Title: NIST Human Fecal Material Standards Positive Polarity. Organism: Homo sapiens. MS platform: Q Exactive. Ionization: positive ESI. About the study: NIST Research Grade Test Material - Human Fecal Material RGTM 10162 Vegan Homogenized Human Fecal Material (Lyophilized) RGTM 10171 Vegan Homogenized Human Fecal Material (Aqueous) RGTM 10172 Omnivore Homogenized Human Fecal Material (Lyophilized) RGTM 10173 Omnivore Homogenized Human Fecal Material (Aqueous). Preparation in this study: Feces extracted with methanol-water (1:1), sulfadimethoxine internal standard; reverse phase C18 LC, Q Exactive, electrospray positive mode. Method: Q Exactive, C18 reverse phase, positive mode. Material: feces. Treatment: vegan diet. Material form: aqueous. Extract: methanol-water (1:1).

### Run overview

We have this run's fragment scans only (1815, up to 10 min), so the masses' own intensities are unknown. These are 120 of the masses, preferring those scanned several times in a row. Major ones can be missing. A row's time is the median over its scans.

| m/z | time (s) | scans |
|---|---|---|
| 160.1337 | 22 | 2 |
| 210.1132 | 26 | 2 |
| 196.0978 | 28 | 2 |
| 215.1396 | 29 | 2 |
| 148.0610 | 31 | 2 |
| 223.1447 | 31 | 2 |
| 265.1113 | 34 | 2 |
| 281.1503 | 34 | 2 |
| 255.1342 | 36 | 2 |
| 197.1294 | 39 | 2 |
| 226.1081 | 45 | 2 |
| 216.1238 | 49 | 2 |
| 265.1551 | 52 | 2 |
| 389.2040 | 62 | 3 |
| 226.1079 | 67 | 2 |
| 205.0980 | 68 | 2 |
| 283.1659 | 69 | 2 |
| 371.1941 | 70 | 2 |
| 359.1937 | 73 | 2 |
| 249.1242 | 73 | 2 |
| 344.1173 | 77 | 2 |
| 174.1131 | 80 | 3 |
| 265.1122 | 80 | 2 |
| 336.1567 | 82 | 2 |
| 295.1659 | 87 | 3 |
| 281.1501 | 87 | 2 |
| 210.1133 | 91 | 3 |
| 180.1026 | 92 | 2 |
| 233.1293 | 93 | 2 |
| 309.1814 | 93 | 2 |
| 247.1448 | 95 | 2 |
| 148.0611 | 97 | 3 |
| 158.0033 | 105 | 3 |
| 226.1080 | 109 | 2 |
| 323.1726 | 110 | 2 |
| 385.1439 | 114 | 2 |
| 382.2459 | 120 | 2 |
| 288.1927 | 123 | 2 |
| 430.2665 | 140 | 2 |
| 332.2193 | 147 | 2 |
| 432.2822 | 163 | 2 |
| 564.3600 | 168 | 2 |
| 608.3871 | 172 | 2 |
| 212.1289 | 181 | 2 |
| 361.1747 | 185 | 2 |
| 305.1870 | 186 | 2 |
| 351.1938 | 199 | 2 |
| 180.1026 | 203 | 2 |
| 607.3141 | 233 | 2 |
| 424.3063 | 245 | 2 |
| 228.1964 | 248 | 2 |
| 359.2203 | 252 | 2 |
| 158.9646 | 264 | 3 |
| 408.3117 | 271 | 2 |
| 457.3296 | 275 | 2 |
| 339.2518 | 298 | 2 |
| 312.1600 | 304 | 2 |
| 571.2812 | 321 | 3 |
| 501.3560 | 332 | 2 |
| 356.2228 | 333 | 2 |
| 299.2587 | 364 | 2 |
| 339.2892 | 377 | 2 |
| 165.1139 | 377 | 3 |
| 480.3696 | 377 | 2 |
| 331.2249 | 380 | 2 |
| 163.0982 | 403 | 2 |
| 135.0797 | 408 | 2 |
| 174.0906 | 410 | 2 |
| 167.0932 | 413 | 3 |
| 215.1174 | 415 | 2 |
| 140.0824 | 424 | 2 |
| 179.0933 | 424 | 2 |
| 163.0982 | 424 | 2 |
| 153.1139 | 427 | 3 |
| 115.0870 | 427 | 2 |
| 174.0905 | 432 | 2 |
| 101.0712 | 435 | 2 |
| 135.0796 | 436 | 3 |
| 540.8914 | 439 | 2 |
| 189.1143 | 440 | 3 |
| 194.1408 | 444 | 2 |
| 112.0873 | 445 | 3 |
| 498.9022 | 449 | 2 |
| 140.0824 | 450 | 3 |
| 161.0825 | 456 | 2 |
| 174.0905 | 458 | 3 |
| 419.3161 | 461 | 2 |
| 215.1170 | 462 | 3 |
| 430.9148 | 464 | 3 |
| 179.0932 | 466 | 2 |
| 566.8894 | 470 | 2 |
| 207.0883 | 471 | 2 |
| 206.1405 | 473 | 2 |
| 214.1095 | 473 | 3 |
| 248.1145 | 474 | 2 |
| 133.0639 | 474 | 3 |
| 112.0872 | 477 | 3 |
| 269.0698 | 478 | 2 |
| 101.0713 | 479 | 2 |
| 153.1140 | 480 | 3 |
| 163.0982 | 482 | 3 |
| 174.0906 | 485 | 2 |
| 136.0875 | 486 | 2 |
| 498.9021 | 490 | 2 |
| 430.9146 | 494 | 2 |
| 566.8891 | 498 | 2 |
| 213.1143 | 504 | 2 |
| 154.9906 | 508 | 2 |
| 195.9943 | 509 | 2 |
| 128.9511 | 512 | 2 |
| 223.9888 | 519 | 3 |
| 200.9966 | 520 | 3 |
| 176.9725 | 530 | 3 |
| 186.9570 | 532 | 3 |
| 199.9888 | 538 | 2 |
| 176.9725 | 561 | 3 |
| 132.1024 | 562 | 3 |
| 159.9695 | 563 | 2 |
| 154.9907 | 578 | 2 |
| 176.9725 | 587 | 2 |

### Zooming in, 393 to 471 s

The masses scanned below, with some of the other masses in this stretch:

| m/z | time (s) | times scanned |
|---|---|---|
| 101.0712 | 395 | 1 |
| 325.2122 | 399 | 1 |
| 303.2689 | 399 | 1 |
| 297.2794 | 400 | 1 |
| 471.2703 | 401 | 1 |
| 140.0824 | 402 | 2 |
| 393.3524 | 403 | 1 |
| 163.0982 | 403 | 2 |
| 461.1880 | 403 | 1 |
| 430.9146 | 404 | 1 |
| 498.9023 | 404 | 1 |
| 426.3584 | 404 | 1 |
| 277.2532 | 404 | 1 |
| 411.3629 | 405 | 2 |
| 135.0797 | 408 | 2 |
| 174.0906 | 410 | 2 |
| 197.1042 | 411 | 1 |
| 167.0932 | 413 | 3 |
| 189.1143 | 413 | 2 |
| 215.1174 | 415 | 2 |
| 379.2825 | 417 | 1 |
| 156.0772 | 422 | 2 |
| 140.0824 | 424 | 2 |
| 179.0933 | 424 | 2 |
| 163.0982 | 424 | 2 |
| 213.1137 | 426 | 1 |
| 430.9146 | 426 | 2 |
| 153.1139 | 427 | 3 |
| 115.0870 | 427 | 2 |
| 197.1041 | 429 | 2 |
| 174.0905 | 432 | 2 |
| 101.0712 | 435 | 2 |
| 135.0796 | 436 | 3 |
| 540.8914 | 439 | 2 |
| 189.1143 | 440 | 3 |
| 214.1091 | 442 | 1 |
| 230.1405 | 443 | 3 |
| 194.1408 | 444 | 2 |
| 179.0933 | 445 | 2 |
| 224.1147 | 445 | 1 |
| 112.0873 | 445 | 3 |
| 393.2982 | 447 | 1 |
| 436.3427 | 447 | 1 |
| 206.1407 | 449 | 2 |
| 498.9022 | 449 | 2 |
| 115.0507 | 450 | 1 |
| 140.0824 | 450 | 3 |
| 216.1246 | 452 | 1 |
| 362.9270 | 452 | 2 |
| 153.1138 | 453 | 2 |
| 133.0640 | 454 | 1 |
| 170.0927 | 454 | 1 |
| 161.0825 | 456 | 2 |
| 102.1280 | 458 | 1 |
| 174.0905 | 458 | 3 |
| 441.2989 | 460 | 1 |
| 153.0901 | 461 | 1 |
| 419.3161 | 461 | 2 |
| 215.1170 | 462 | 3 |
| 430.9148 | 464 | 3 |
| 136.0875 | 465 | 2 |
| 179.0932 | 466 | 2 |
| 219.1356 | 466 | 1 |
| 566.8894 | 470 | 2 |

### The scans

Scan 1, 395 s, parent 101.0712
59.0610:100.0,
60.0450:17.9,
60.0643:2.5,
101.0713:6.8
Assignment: Ion C4H9N2O+, likely [M+H]+ of C4H8N2O; structure open. Estimated probability 0.82. Likely class: Carboxylic acids and derivatives.
Peaks: 59.0610 C2H7N2+ loss of C2H2O | 60.0450 C2H6NO+ loss of C2H3N | 101.0713 C4H9N2O+ precursor
Structure candidates for C4H8N2O [M+H]+, most likely first: N-(1-aminoethylidene)acetamide, CC(=O)N=C(C)N (0.20) | N-(methyliminomethyl)acetamide, CN=CNC(C)=O (0.05) | something else (0.75)

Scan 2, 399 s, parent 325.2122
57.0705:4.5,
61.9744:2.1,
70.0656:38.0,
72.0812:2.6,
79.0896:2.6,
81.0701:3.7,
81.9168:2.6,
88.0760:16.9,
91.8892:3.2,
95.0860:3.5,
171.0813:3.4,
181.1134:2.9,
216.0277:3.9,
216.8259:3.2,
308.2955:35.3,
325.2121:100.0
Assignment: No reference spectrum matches. No formula scored well. By mass alone: 95.0860 C7H11+, 88.0760 C4H10NO+, 81.0701 C6H9+, 72.0812 C4H10N+, 70.0656 C4H8N+, 57.0705 C4H9+.

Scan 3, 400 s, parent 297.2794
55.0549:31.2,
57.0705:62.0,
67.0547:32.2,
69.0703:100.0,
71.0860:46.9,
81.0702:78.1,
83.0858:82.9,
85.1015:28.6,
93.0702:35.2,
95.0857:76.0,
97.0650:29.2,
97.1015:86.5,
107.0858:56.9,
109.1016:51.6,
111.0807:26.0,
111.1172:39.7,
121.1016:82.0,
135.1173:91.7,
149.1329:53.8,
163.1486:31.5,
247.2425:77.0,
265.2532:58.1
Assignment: Tentatively the lipid FA 18:1 methyl ester (C19H36O2, [M+H]+). Estimated probability 0.65.
Peaks: 55.0549 C4H7+ | 57.0705 C4H9+ | 67.0547 C5H7+ | 69.0703 C5H9+ | 71.0860 C5H11+ | 81.0702 C6H9+ | 83.0858 C6H11+ | 85.1015 C6H13+ | 93.0702 C7H9+ | 95.0857 C7H11+ | 97.0650 C6H9O+ | 97.1015 C7H13+ | 107.0858 C8H11+ | 109.1016 C8H13+ | 111.0807 C7H11O+ | 111.1172 C8H15+ | 121.1016 C9H13+ | 135.1173 C10H15+ | 149.1329 C11H17+ | 163.1486 C12H19+ | 247.2425 C18H31+ | 265.2532 C18H33O+ loss of CH4O

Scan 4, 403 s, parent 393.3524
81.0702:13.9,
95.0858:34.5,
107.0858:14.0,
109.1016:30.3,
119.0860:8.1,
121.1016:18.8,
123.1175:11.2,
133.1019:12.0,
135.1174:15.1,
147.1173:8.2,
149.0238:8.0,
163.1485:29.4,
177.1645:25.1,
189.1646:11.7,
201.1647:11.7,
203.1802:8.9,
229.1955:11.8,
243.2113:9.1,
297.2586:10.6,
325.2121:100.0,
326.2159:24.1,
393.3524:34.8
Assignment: The ion is C29H45+. This ion alone may not settle the call. Estimated probability 0.96.
Peaks: 81.0702 C6H9+ | 95.0858 C7H11+ | 107.0858 C8H11+ | 109.1016 C8H13+ | 119.0860 C9H11+ | 121.1016 C9H13+ | 123.1175 C9H15+ | 133.1019 C10H13+ | 135.1174 C10H15+ | 147.1173 C11H15+ | 163.1485 C12H19+ | 177.1645 C13H21+ | 189.1646 C14H21+ | 201.1647 C15H21+ | 203.1802 C15H23+ | 229.1955 C17H25+ | 243.2113 C18H27+ | 297.2586 C22H33+ loss of C7H12 | 393.3524 C29H45+ precursor

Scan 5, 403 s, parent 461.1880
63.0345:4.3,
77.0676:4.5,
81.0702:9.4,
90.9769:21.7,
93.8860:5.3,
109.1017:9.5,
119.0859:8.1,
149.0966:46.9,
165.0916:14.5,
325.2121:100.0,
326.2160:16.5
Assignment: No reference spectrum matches. No formula scored well. By mass alone: 149.0966 C10H13O+, 119.0859 C9H11+, 109.1017 C8H13+, 81.0702 C6H9+.

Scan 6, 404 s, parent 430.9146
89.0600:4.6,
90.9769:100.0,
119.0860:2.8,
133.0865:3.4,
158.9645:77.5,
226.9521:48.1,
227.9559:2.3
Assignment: Likely salt cluster ion. Estimated probability 0.84.

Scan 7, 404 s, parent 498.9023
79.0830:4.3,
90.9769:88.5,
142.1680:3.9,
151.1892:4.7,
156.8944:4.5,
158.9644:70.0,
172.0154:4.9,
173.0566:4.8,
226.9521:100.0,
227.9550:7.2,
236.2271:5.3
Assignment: Likely salt cluster ion. Estimated probability 0.96.

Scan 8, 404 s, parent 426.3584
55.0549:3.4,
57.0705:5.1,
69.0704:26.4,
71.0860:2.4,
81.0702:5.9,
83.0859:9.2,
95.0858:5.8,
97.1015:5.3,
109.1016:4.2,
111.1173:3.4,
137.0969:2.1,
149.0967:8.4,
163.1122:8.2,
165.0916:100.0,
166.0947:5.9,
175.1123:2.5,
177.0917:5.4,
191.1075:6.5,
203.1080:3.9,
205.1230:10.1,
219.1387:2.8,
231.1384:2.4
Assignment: Ion formula probably C25H48NO4+. This scan alone may not settle the call. Estimated probability 0.77.
Peaks: 57.0705 C4H9+ | 69.0704 C5H9+ | 81.0702 C6H9+ | 83.0859 C6H11+ | 95.0858 C7H11+ | 97.1015 C7H13+ | 109.1016 C8H13+ | 149.0967 C10H13O+ | 163.1122 C11H15O+ | 165.0916 C10H13O2+ | 177.0917 C11H13O2+ | 191.1075 C12H15O2+ | 205.1230 C13H17O2+

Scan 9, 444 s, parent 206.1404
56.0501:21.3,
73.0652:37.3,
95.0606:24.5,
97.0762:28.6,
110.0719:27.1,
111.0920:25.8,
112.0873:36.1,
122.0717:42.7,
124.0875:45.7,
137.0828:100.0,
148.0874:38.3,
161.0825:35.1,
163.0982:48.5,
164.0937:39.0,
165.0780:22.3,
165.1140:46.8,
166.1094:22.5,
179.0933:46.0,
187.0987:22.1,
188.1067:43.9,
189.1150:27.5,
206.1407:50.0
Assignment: Ion formula probably C10H16N5+. Estimated probability 0.68.
Peaks: 56.0501 C3H6N+ | 95.0606 C5H7N2+ | 97.0762 C5H9N2+ | 110.0719 C5H8N3+ loss of C5H8N2 | 111.0920 C6H11N2+ loss of C4H5N3 | 112.0873 C5H10N3+ loss of C5H6N2 | 122.0717 C6H8N3+ loss of C4H8N2 | 124.0875 C6H10N3+ loss of C4H6N2 | 137.0828 C6H9N4+ loss of C4H7N | 148.0874 C8H10N3+ loss of C2H6N2 | 161.0825 C8H9N4+ loss of C2H7N | 163.0982 C8H11N4+ loss of C2H5N | 164.0937 C7H10N5+ loss of C3H6 | 165.1140 C8H13N4+ loss of C2H3N | 166.1094 C7H12N5+ loss of C3H4 | 188.1067 C10H12N4+• | 189.1150 C10H13N4+ loss of NH3 | 206.1407 C10H16N5+ precursor

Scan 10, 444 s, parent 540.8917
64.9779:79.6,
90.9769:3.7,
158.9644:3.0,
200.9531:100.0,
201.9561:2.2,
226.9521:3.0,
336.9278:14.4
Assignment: Likely inorganic or metal-containing ion. Estimated probability 0.80.

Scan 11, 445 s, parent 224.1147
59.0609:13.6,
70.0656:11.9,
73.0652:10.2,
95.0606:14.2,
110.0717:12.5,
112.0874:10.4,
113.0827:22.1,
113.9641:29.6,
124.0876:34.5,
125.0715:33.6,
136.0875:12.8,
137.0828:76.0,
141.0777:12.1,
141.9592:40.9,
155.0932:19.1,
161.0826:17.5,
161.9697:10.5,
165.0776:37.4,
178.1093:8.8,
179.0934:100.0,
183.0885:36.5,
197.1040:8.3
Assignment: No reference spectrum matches. No formula scored well. Mass differences fit CH3NO to 179.0934. By mass alone: 161.0826 C8H9N4+, 155.0932 C6H11N4O+, 141.0777 C5H9N4O+, 137.0828 C6H9N4+, 136.0875 C7H10N3+, 125.0715 C6H9N2O+, 124.0876 C6H10N3+, 113.0827 C4H9N4+, 112.0874 C5H10N3+, 110.0717 C5H8N3+, 95.0606 C5H7N2+, 73.0652 C4H9O+, 70.0656 C4H8N+, 59.0609 C2H7N2+.

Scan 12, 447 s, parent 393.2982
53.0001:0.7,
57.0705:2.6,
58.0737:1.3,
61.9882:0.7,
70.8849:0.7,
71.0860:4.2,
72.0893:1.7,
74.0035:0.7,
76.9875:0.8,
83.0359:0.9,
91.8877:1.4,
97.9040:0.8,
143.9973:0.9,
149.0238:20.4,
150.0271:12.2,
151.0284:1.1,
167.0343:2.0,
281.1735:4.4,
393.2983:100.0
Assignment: The ion is C22H42NaO4+.

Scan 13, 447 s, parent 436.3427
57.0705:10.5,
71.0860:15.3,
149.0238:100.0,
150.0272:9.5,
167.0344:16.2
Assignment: Ion C26H46NO4+, likely [M+NH4]+ of C26H42O4; structure open. Estimated probability 0.92. Likely class: Benzene and substituted derivatives.
Peaks: 57.0705 C4H9+ | 71.0860 C5H11+ | 149.0238 C8H5O3+ | 167.0344 C8H7O4+
Structure candidates for C26H42O4 [M+NH4]+, most likely first: Dinonyl phthalate, CCCCCCCCCOC(=O)c1ccccc1C(=O)OCCCCCCCCC (0.11) | Octyl decyl phthalate, CCCCCCCCCCOC(=O)c1ccccc1C(=O)OCCCCCCCC (0.05) | 1-O-heptyl 2-O-undecyl benzene-1,2-dicarboxylate, CCCCCCCCCCCOC(=O)c1ccccc1C(=O)OCCCCCCC (0.04) | bis(2-ethylheptyl) benzene-1,2-dicarboxylate, CCCCCC(CC)COC(=O)c1ccccc1C(=O)OCC(CC)CCCCC (0.03) | something else (0.77)

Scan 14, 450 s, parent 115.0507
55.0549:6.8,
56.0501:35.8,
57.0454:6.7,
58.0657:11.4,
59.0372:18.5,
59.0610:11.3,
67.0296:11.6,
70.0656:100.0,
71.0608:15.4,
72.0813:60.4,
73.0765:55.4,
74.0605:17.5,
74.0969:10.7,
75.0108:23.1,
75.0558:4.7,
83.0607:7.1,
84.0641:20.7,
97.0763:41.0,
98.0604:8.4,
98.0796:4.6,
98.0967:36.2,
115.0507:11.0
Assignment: Ion formula probably C4H7N2O2+. The call may need more than this one scan. Some main peaks are unassigned, so the spectrum may be mixed.

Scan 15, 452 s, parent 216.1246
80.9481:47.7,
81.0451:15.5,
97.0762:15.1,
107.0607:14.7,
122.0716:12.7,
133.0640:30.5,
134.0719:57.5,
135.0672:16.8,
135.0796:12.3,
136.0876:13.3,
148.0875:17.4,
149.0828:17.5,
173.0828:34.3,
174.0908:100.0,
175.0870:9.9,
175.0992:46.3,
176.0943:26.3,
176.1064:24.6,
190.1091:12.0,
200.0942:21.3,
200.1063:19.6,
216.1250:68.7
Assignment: Ion formula probably C11H14N5+. The call may need more than this one scan. Estimated probability 0.79.
Peaks: 81.0451 C4H5N2+ | 97.0762 C5H9N2+ | 107.0607 C6H7N2+ | 122.0716 C6H8N3+ loss of C5H6N2 | 133.0640 C7H7N3+• | 134.0719 C7H8N3+ loss of C4H6N2 | 135.0672 C6H7N4+ loss of C5H7N | 135.0796 C7H9N3+• | 136.0876 C7H10N3+ loss of C4H4N2 | 148.0875 C8H10N3+ loss of C3H4N2 | 149.0828 C7H9N4+ loss of C4H5N | 173.0828 C9H9N4+ loss of C2H5N | 174.0908 C9H10N4+• | 175.0992 C9H11N4+ loss of C2H3N | 176.1064 C9H12N4+• | 190.1091 C9H12N5+ loss of C2H2 | 200.0942 C10H10N5+ loss of CH4 | 200.1063 C11H12N4+• | 216.1250 C11H14N5+ precursor

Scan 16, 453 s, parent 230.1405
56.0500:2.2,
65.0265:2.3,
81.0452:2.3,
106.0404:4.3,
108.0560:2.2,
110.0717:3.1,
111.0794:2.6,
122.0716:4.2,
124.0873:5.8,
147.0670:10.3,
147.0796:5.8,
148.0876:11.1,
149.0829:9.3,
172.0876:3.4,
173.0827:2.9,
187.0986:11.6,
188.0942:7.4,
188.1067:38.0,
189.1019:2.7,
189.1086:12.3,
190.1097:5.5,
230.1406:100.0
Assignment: Ion C12H16N5+, likely [M+H]+ of C12H15N5; structure open. This scan alone may not settle the call. Estimated probability 0.77.
Peaks: 56.0500 C3H6N+ | 81.0452 C4H5N2+ | 106.0404 C5H4N3+ | 108.0560 C5H6N3+ | 110.0717 C5H8N3+ | 122.0716 C6H8N3+ | 124.0873 C6H10N3+ | 147.0670 C7H7N4+ loss of C5H9N | 147.0796 C8H9N3+• | 148.0876 C8H10N3+ loss of C4H6N2 | 149.0829 C7H9N4+ loss of C5H7N | 172.0876 C10H10N3+ loss of C2H6N2 | 173.0827 C9H9N4+ loss of C3H7N | 187.0986 C10H11N4+ loss of C2H5N | 188.0942 C9H10N5+ loss of C3H6 | 188.1067 C10H12N4+• | 230.1406 C12H16N5+ precursor

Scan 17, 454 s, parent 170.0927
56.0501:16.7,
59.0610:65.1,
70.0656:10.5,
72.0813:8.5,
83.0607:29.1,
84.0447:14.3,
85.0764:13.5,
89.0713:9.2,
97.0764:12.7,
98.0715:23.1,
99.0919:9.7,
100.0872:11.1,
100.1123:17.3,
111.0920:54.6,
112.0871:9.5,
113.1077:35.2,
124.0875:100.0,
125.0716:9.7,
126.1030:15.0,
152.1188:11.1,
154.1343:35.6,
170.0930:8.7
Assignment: Ion C7H12N3O2+, likely [M+H]+ of C7H11N3O2; structure open. Estimated probability 0.79.
Peaks: 56.0501 C3H6N+ | 59.0610 C2H7N2+ | 70.0656 C4H8N+ | 72.0813 C4H10N+ loss of C3H2N2O2 | 83.0607 C4H7N2+ loss of C3H5NO2 | 84.0447 C4H6NO+ loss of C3H6N2O | 85.0764 C4H9N2+ loss of C3H3NO2 | 89.0713 C3H9N2O+ loss of C4H3NO | 97.0764 C5H9N2+ loss of C2H3NO2 | 98.0715 C4H8N3+ loss of C3H4O2 | 99.0919 C5H11N2+ loss of C2HNO2 | 100.0872 C4H10N3+ loss of C3H2O2 | 111.0920 C6H11N2+ loss of CHNO2 | 112.0871 C5H10N3+ loss of C2H2O2 | 124.0875 C6H10N3+ loss of CH2O2 | 125.0716 C6H9N2O+ loss of CH3NO | 126.1030 C6H12N3+ loss of CO2 | 170.0930 C7H12N3O2+ precursor
Structure candidates, most likely first: 1-Methyl-L-histidine, Cn1cnc(CC(N)C(=O)O)c1 as [M+H]+ (0.06) | 3-methylhistidine, C[n+]1c[nH]cc1CC(N)C(=O)O as [M+H]+ (0.06) | 2-(1H-imidazol-5-ylmethylamino)propanoic acid, CC(NCc1cnc[nH]1)C(=O)O as [M+H]+ (0.04) | something else (0.84)

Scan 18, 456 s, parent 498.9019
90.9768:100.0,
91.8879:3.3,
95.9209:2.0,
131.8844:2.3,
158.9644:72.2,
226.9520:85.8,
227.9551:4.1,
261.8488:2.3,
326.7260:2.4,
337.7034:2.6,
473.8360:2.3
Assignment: Likely salt cluster ion. Estimated probability 0.96.

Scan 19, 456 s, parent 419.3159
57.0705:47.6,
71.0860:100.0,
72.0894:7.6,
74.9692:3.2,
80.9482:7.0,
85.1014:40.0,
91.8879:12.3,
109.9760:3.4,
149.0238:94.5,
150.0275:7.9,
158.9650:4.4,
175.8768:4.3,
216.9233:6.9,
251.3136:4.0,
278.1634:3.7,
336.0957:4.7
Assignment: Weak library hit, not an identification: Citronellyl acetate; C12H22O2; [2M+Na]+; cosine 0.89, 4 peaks. Formula candidates: C26H43O4+ 0.72. The first would be C26H42O4 as [M+H]+. Assuming C26H43O4+: assigned ions: 149.0238 C8H5O3+, 85.1014 C6H13+, 71.0860 C5H11+, 57.0705 C4H9+.

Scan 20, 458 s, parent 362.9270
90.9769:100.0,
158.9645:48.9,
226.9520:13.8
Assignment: Likely salt cluster ion. Estimated probability 0.94.

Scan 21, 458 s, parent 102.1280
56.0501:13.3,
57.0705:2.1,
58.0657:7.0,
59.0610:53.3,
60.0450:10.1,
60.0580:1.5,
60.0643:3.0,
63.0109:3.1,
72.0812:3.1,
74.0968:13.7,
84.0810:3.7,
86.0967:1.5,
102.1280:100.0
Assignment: The ion is C6H16N+.

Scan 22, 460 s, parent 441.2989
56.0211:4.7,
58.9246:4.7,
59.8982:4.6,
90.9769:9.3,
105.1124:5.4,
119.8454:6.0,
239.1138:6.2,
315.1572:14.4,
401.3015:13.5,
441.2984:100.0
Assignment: Ion formula probably C26H42NaO4+.

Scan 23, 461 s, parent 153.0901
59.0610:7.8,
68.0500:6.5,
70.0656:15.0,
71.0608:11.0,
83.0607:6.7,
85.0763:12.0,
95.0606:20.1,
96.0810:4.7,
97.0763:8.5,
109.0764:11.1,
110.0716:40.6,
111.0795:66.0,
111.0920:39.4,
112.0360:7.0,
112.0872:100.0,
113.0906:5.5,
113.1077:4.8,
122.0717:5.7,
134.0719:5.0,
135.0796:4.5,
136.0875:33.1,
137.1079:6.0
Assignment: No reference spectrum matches. No formula scored well. Mass differences fit C2H2O to 111.0795. By mass alone: 136.0875 C7H10N3+, 122.0717 C6H8N3+, 112.0872 C5H10N3+, 111.0920 C6H11N2+, 110.0716 C5H8N3+, 109.0764 C6H9N2+, 97.0763 C5H9N2+, 95.0606 C5H7N2+, 85.0763 C4H9N2+, 83.0607 C4H7N2+, 59.0610 C2H7N2+.

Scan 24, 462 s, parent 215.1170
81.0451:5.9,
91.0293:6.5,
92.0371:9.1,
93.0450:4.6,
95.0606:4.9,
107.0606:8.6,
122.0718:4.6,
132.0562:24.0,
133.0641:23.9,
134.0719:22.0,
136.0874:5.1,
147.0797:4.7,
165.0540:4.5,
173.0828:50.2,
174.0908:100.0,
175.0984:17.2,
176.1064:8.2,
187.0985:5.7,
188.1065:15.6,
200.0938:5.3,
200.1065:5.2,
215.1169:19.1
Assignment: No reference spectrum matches. No formula scored well. Mass differences fit HCN to 188.1065. By mass alone: 173.0828 C9H9N4+, 107.0606 C6H7N2+, 91.0293 C5H3N2+, 81.0451 C4H5N2+.

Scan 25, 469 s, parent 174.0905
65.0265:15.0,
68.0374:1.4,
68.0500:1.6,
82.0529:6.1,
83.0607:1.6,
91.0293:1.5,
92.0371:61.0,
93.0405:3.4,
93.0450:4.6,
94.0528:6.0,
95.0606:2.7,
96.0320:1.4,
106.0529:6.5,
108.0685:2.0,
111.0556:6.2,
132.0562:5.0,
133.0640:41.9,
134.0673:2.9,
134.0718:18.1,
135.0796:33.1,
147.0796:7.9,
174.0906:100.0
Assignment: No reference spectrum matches. No formula scored well. Mass differences fit HCN to 147.0796. By mass alone: 134.0718 C7H8N3+, 132.0562 C7H6N3+.

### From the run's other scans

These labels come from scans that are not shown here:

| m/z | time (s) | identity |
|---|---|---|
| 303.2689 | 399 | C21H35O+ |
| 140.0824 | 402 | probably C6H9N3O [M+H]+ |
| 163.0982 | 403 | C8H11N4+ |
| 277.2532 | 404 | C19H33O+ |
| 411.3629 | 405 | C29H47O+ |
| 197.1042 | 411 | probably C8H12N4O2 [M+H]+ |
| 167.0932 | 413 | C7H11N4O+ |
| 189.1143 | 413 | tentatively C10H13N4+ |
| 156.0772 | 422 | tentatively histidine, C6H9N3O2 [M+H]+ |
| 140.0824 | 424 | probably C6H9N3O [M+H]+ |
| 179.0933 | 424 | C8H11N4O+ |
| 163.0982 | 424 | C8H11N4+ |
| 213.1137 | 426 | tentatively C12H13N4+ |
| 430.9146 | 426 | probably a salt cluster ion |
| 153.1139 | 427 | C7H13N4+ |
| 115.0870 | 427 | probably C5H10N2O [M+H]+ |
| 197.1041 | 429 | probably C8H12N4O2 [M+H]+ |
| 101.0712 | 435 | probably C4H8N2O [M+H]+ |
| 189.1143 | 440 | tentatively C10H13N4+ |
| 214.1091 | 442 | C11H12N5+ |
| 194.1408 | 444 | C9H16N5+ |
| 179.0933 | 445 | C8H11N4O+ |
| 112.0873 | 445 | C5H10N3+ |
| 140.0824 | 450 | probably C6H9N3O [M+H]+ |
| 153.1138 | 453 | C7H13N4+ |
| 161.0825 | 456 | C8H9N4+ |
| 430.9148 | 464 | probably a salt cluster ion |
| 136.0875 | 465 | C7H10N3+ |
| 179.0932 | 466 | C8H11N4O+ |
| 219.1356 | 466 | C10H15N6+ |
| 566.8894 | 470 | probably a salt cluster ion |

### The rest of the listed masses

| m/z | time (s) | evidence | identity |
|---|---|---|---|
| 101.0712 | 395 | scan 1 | probably C4H8N2O [M+H]+ |
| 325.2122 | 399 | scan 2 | unknown |
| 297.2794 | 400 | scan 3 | tentatively FA 18:1 methyl ester, C19H36O2 [M+H]+ |
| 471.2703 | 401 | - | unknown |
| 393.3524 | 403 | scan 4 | probably C29H45+ |
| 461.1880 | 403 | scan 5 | unknown |
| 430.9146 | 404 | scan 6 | probably a salt cluster ion |
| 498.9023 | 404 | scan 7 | probably a salt cluster ion |
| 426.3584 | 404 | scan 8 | tentatively C25H48NO4+ |
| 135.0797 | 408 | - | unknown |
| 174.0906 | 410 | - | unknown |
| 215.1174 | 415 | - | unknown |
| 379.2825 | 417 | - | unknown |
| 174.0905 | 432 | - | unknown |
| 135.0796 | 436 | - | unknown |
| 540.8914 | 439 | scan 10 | probably an inorganic or metal-containing ion |
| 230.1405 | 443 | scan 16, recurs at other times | probably C12H15N5 [M+H]+ (perhaps background, or a peak's tail) |
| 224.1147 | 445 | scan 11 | unknown |
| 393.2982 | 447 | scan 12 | probably C22H42NaO4+ |
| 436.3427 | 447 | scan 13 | probably C26H42O4 [M+NH4]+ |
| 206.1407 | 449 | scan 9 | tentatively C10H16N5+ |
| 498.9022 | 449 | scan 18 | probably a salt cluster ion |
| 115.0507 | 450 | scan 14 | tentatively C4H7N2O2+ (the spectrum may be mixed) |
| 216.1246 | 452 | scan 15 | tentatively C11H14N5+ |
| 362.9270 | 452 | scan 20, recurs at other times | probably a salt cluster ion (perhaps background, or a peak's tail) |
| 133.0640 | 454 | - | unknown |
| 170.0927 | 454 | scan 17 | probably C7H11N3O2 [M+H]+ |
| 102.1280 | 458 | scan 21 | probably C6H16N+ |
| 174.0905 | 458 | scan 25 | unknown |
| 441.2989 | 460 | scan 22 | tentatively C26H42NaO4+ |
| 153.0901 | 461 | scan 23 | unknown |
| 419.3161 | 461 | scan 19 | unknown |
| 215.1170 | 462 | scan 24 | unknown |